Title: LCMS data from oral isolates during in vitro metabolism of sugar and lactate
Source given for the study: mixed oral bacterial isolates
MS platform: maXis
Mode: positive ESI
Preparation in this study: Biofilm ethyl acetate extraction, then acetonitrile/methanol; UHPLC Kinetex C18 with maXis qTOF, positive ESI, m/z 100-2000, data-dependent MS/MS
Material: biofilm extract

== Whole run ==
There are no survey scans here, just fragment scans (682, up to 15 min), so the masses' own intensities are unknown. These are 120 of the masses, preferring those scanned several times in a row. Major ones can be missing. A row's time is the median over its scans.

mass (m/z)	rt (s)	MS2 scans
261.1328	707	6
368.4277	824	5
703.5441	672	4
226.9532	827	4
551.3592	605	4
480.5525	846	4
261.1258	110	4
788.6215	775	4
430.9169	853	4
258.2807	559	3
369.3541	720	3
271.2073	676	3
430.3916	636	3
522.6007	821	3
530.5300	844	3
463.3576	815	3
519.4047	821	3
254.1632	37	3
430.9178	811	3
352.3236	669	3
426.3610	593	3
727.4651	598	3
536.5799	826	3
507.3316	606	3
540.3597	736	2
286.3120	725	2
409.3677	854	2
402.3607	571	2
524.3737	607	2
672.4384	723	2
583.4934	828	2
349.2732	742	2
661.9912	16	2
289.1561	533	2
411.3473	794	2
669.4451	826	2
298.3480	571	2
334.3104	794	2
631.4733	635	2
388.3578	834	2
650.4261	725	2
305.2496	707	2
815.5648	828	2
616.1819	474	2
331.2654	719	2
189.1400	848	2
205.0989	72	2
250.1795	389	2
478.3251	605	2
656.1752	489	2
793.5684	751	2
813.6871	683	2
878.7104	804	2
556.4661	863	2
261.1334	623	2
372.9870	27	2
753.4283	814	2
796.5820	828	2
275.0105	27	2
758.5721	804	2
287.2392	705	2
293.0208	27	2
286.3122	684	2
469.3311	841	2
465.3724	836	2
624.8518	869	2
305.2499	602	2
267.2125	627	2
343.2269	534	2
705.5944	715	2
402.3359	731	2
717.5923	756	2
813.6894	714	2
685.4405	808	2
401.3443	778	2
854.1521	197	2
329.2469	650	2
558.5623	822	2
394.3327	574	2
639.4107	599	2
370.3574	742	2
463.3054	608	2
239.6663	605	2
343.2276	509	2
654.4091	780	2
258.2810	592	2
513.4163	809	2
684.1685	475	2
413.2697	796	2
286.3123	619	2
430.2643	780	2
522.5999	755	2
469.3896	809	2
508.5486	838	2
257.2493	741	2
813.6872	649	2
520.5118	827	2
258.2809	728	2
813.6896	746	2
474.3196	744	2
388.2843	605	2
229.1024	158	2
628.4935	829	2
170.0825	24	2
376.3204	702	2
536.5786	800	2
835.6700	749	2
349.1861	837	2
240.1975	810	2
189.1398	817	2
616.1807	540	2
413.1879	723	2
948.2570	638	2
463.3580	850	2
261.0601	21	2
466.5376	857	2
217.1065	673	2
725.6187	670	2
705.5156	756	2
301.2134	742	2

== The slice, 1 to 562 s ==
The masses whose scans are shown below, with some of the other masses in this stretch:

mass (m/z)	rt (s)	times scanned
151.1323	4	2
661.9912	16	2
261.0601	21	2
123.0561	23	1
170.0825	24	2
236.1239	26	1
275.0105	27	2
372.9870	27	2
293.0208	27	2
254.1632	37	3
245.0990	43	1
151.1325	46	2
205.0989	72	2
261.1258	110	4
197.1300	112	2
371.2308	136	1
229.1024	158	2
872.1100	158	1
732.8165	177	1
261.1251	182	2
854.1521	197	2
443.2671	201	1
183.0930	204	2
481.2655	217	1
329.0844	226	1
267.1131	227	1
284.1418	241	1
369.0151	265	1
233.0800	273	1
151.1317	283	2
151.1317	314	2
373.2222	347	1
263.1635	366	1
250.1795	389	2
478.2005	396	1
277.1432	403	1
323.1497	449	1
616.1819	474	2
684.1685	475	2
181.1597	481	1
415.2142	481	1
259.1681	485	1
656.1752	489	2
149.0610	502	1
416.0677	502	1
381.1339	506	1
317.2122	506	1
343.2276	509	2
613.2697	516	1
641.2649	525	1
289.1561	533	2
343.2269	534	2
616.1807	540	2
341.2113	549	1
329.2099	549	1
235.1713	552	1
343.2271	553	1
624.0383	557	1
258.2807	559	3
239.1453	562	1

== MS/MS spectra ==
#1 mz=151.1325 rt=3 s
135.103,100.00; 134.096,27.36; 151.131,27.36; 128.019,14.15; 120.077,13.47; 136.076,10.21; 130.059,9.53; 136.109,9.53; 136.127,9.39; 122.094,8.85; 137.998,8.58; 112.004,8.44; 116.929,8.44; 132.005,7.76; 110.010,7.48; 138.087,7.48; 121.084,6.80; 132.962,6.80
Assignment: Low-mass fragments fit 121.084 C5H13O3+. No confident formula. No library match.

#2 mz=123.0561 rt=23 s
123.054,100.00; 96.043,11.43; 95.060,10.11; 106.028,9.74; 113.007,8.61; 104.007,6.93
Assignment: Likely formula C6H6N2O ([M+H]+, ion C6H7N2O+).
Possible structures for C6H6N2O [M+H]+ (probability): Picolinamide, NC(=O)c1ccccn1: 0.37; 5-ethenyliminopyrrol-2-one, C=CN=C1C=CC(=O)N1: 0.04; 3-isocyano-3,4-dihydro-1H-pyridin-2-one, [C-]#[N+]C1CC=CNC1=O: 0.03; not listed: 0.56
Fragment ions: 123.054: C6H7N2O+ precursor; 106.028: C6H4NO+; 96.043: C5H6NO+; 95.060: C5H7N2+

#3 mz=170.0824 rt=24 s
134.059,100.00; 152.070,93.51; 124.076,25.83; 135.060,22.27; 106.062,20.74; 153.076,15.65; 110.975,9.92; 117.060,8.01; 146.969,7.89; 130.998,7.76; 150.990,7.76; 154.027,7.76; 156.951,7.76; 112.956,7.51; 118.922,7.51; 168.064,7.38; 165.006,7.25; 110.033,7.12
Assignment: Likely formula C8H11NO3 ([M+H]+, ion C8H12NO3+). A better scan would help confirm this.
Possible structures for C8H11NO3 [M+H]+ (probability): pyridoxine, Cc1ncc(CO)c(CO)c1O: 0.29; 2,5-bis(hydroxymethyl)-4-methylpyridin-3-ol, Cc1c(CO)cnc(CO)c1O: 0.03; not listed: 0.68
Fragment ions: 152.070: C8H10NO2+; 134.059: C8H8NO+; 124.076: C7H10NO+

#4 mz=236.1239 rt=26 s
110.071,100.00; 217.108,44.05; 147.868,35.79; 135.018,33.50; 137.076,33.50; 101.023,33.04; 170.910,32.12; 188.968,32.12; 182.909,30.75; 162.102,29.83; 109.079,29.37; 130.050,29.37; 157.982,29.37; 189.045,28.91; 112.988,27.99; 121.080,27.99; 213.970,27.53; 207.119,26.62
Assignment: Ion formula probably C11H15N4O2+. The selected precursor is its M+1 isotope peak.

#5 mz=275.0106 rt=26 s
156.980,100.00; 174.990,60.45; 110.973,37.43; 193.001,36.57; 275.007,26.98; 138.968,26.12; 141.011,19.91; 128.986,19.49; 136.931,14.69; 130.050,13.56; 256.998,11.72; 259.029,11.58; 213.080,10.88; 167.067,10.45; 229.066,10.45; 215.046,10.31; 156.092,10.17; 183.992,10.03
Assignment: Reads as metal adduct ion. A better scan would help confirm this.

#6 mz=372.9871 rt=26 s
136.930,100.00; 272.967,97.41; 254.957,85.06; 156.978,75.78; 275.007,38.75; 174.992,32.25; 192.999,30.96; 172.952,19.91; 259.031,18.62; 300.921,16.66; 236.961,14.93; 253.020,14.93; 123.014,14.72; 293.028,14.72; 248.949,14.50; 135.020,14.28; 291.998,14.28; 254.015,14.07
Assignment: Mass differences fit SO3 to 293.028, H3PO4 to 275.007. No confident formula. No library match.

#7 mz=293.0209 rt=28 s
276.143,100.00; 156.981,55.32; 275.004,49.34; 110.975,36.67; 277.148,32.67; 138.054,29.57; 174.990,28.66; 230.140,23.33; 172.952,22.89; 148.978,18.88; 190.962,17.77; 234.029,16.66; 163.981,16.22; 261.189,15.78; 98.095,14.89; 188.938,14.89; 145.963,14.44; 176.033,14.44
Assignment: No confident formula. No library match.

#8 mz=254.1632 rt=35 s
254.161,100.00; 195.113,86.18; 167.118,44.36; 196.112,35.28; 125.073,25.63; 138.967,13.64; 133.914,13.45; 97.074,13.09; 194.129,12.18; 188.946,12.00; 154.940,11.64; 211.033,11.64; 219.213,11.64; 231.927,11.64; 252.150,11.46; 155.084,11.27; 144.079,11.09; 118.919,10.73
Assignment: Ion formula C11H20N5O2+; adduct and structure open. A better scan would help confirm this.

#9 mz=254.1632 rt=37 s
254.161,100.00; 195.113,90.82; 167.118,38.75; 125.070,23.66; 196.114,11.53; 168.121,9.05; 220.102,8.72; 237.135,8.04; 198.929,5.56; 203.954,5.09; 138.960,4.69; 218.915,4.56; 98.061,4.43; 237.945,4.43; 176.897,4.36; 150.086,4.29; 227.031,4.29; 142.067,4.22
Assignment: [M+H]+ of C11H19N5O2; a weak lead is Verpacamide A, NC(N)=NCCCC1NC(=O)C2CCCN2C1=O or something close to it. A better scan would help confirm this.
Fragment ions: 254.161: C11H20N5O2+ precursor; 237.135: C11H17N4O2+; 195.113: C10H15N2O2+; 167.118: C9H15N2O+; 125.070: C6H9N2O+; 98.061: C5H8NO+

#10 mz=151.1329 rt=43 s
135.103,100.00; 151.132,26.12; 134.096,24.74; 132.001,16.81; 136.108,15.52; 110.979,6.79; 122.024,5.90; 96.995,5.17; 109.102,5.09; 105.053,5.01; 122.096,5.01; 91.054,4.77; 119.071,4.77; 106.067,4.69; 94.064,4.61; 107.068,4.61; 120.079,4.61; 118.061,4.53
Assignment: No confident formula. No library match.

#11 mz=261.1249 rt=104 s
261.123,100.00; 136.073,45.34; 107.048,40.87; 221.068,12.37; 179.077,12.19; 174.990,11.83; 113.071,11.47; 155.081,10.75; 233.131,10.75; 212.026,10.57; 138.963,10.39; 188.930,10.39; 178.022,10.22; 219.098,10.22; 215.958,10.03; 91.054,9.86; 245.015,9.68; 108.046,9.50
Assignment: Ion formula probably C14H17N2O3+.

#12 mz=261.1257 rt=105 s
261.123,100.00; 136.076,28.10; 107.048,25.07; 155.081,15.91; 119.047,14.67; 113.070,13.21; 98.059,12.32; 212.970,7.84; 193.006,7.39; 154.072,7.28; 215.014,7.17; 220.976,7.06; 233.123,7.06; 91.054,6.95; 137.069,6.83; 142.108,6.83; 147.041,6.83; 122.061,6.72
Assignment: [M+H]+ of C14H16N2O3; a weak lead is cyclo(tyrosyl-prolyl), O=C1NC(Cc2ccc(O)cc2)C(=O)N2CCCC12 or something close to it.

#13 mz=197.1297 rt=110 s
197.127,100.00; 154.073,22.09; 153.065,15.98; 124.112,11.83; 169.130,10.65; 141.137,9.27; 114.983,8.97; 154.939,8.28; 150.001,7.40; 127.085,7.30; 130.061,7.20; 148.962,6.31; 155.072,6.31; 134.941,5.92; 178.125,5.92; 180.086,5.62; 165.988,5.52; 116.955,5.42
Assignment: Ion formula probably C10H17N2O2+.

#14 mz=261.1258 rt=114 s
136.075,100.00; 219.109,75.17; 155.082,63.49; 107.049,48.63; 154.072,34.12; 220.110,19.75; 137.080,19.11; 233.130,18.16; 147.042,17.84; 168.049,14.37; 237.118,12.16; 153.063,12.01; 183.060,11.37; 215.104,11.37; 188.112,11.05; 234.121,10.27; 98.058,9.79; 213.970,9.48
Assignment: [M+H]+ of C14H16N2O3; a weak lead is cyclo(tyrosyl-prolyl), O=C1NC(Cc2ccc(O)cc2)C(=O)N2CCCC12 or something close to it. A better scan would help confirm this.
Fragment ions: 233.130: C13H17N2O2+; 155.082: C7H11N2O2+; 147.042: C9H7O2+; 136.075: C8H10NO+; 107.049: C7H7O+

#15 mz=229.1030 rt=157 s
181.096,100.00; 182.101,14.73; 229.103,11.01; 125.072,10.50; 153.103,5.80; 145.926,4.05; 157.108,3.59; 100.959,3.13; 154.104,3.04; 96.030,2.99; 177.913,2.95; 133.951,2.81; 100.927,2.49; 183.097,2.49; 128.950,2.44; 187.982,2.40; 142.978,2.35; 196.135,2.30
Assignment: [M+H]+ of C10H16N2O2S; a weak lead is cyclo(methionylpropyl), CSCCC1NC(=O)C2CCCN2C1=O or something close to it. A better scan would help confirm this.
Fragment ions: 181.096: C9H13N2O2+; 153.103: C8H13N2O+; 125.072: C6H9N2O+

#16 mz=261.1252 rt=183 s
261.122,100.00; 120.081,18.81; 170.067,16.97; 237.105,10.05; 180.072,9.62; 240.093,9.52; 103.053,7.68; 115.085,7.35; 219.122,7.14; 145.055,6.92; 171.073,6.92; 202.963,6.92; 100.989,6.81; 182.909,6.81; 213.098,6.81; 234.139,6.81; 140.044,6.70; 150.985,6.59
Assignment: Ion formula C14H17N2O3+; adduct and structure open. A better scan would help confirm this.

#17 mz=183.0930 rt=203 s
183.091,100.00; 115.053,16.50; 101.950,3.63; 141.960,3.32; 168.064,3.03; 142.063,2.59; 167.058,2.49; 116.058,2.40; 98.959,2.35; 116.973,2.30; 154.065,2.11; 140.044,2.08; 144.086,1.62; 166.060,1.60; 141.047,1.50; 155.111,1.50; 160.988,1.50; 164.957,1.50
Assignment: [M+H]+ of C12H10N2; best candidate, uncertain: Harman, Cc1nccc2c1[nH]c1ccccc12.

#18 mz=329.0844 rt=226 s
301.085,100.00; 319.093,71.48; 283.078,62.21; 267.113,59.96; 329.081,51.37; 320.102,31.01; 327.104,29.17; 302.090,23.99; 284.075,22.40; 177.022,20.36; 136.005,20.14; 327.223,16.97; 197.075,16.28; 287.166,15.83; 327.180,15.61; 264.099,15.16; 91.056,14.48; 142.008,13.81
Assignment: Mass differences fit CO to 301.085, CH2O2 to 283.078. No confident formula. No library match.

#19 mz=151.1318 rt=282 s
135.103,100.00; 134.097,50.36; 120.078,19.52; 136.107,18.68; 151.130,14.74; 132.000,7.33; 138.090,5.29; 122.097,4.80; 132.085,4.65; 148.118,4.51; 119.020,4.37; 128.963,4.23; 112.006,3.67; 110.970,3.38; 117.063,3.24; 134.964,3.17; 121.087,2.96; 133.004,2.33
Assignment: Ion formula probably C10H16N+. The selected precursor is its M+1 isotope peak.

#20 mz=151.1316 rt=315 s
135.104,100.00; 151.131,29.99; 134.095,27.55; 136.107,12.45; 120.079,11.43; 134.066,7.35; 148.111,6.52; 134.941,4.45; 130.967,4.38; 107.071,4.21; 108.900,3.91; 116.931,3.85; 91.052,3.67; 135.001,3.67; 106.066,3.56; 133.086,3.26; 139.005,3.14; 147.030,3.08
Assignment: Ion formula probably C10H16N+. The selected precursor is its M+1 isotope peak.

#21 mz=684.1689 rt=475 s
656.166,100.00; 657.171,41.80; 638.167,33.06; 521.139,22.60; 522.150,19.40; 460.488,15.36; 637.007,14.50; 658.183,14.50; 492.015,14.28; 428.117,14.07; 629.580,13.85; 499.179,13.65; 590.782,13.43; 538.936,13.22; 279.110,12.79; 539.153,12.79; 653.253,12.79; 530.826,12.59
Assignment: Mass differences fit CO to 656.166. No confident formula. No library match.

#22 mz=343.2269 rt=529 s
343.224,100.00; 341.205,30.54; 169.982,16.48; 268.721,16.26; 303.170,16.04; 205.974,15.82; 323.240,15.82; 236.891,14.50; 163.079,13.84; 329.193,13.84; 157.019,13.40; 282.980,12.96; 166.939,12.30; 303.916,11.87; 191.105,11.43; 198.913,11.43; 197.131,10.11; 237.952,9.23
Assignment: Ion formula probably C20H32NaO3+. This ion alone may not settle the call. Some main peaks are unassigned, so the spectrum may be mixed.

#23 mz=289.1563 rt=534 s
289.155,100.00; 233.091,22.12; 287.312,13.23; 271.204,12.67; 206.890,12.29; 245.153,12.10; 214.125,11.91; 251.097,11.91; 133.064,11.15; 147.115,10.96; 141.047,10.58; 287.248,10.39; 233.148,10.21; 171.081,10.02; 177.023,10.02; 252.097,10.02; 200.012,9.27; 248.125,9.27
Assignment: Ion formula probably C12H27NaO4P+. A better scan would help confirm this.

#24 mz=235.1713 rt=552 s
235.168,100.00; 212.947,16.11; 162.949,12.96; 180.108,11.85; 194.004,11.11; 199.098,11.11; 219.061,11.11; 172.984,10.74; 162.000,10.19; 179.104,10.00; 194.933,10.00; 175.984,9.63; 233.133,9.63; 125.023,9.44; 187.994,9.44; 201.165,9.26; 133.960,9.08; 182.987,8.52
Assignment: Ion formula probably C15H23O2+. A better scan would help confirm this.

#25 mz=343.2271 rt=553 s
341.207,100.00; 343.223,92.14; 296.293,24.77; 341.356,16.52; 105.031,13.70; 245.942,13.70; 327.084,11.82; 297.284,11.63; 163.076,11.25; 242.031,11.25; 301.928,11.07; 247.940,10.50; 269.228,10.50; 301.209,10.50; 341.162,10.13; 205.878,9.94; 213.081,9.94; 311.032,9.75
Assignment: Ion formula probably C20H32NaO3+. A better scan would help confirm this.

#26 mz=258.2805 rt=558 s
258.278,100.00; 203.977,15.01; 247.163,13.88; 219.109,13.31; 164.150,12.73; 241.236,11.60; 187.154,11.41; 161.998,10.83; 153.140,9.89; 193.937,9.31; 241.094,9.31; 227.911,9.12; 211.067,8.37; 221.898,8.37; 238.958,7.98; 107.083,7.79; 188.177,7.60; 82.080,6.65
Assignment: Ion formula probably C16H36NO+. A better scan would help confirm this.

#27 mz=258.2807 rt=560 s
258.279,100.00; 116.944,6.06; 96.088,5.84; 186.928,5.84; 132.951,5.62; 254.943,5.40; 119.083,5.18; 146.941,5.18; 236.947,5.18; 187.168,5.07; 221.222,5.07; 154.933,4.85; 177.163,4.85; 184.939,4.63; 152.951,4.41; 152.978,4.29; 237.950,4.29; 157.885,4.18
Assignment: Ion formula probably C16H36NO+. A better scan would help confirm this.

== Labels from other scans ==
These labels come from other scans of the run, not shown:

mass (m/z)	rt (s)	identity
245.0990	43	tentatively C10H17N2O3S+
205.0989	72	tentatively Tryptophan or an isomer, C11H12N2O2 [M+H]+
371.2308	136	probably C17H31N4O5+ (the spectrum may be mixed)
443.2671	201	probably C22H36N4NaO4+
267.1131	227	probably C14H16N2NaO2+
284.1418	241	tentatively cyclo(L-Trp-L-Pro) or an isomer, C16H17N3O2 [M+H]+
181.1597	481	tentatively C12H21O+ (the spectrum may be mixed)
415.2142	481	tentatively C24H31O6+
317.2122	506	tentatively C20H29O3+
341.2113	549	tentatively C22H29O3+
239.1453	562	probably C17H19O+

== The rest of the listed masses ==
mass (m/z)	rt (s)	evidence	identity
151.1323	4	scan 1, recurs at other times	unlabelled (perhaps background, or a peak's tail)
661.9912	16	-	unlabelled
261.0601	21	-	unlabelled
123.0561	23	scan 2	probably C6H6N2O [M+H]+
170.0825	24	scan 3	probably C8H11NO3 [M+H]+
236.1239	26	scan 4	perhaps an isotope peak of C11H15N4O2+
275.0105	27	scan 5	probably a metal adduct ion
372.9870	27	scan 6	unlabelled
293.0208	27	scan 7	unlabelled
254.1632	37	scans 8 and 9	tentatively Verpacamide A or an isomer, C11H19N5O2 [M+H]+
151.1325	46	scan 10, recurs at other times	unlabelled (perhaps background, or a peak's tail)
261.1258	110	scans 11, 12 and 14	tentatively cyclo(tyrosyl-prolyl) or an isomer, C14H16N2O3 [M+H]+
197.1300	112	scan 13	tentatively C10H17N2O2+
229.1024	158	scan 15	tentatively cyclo(methionylpropyl) or an isomer, C10H16N2O2S [M+H]+
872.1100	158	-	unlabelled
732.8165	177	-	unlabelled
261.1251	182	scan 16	probably C14H17N2O3+
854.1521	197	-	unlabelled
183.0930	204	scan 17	tentatively Harman, C12H10N2 [M+H]+
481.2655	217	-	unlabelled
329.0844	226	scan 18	unlabelled
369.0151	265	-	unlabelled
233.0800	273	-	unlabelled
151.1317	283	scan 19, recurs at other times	perhaps an isotope peak of C10H16N+ (perhaps background, or a peak's tail)
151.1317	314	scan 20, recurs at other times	perhaps an isotope peak of C10H16N+ (perhaps background, or a peak's tail)
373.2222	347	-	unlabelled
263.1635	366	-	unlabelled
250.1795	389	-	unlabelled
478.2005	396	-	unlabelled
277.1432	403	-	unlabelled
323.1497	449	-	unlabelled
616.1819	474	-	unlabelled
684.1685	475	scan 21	unlabelled
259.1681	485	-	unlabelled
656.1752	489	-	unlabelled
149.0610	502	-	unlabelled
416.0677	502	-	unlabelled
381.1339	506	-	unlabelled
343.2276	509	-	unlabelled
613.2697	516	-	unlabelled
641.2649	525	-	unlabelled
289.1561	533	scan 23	tentatively C12H27NaO4P+
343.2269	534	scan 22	tentatively C20H32NaO3+ (the spectrum may be mixed)
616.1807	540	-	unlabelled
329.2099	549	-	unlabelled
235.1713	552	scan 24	tentatively C15H23O2+
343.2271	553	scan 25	tentatively C20H32NaO3+
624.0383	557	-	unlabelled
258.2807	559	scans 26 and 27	tentatively C16H36NO+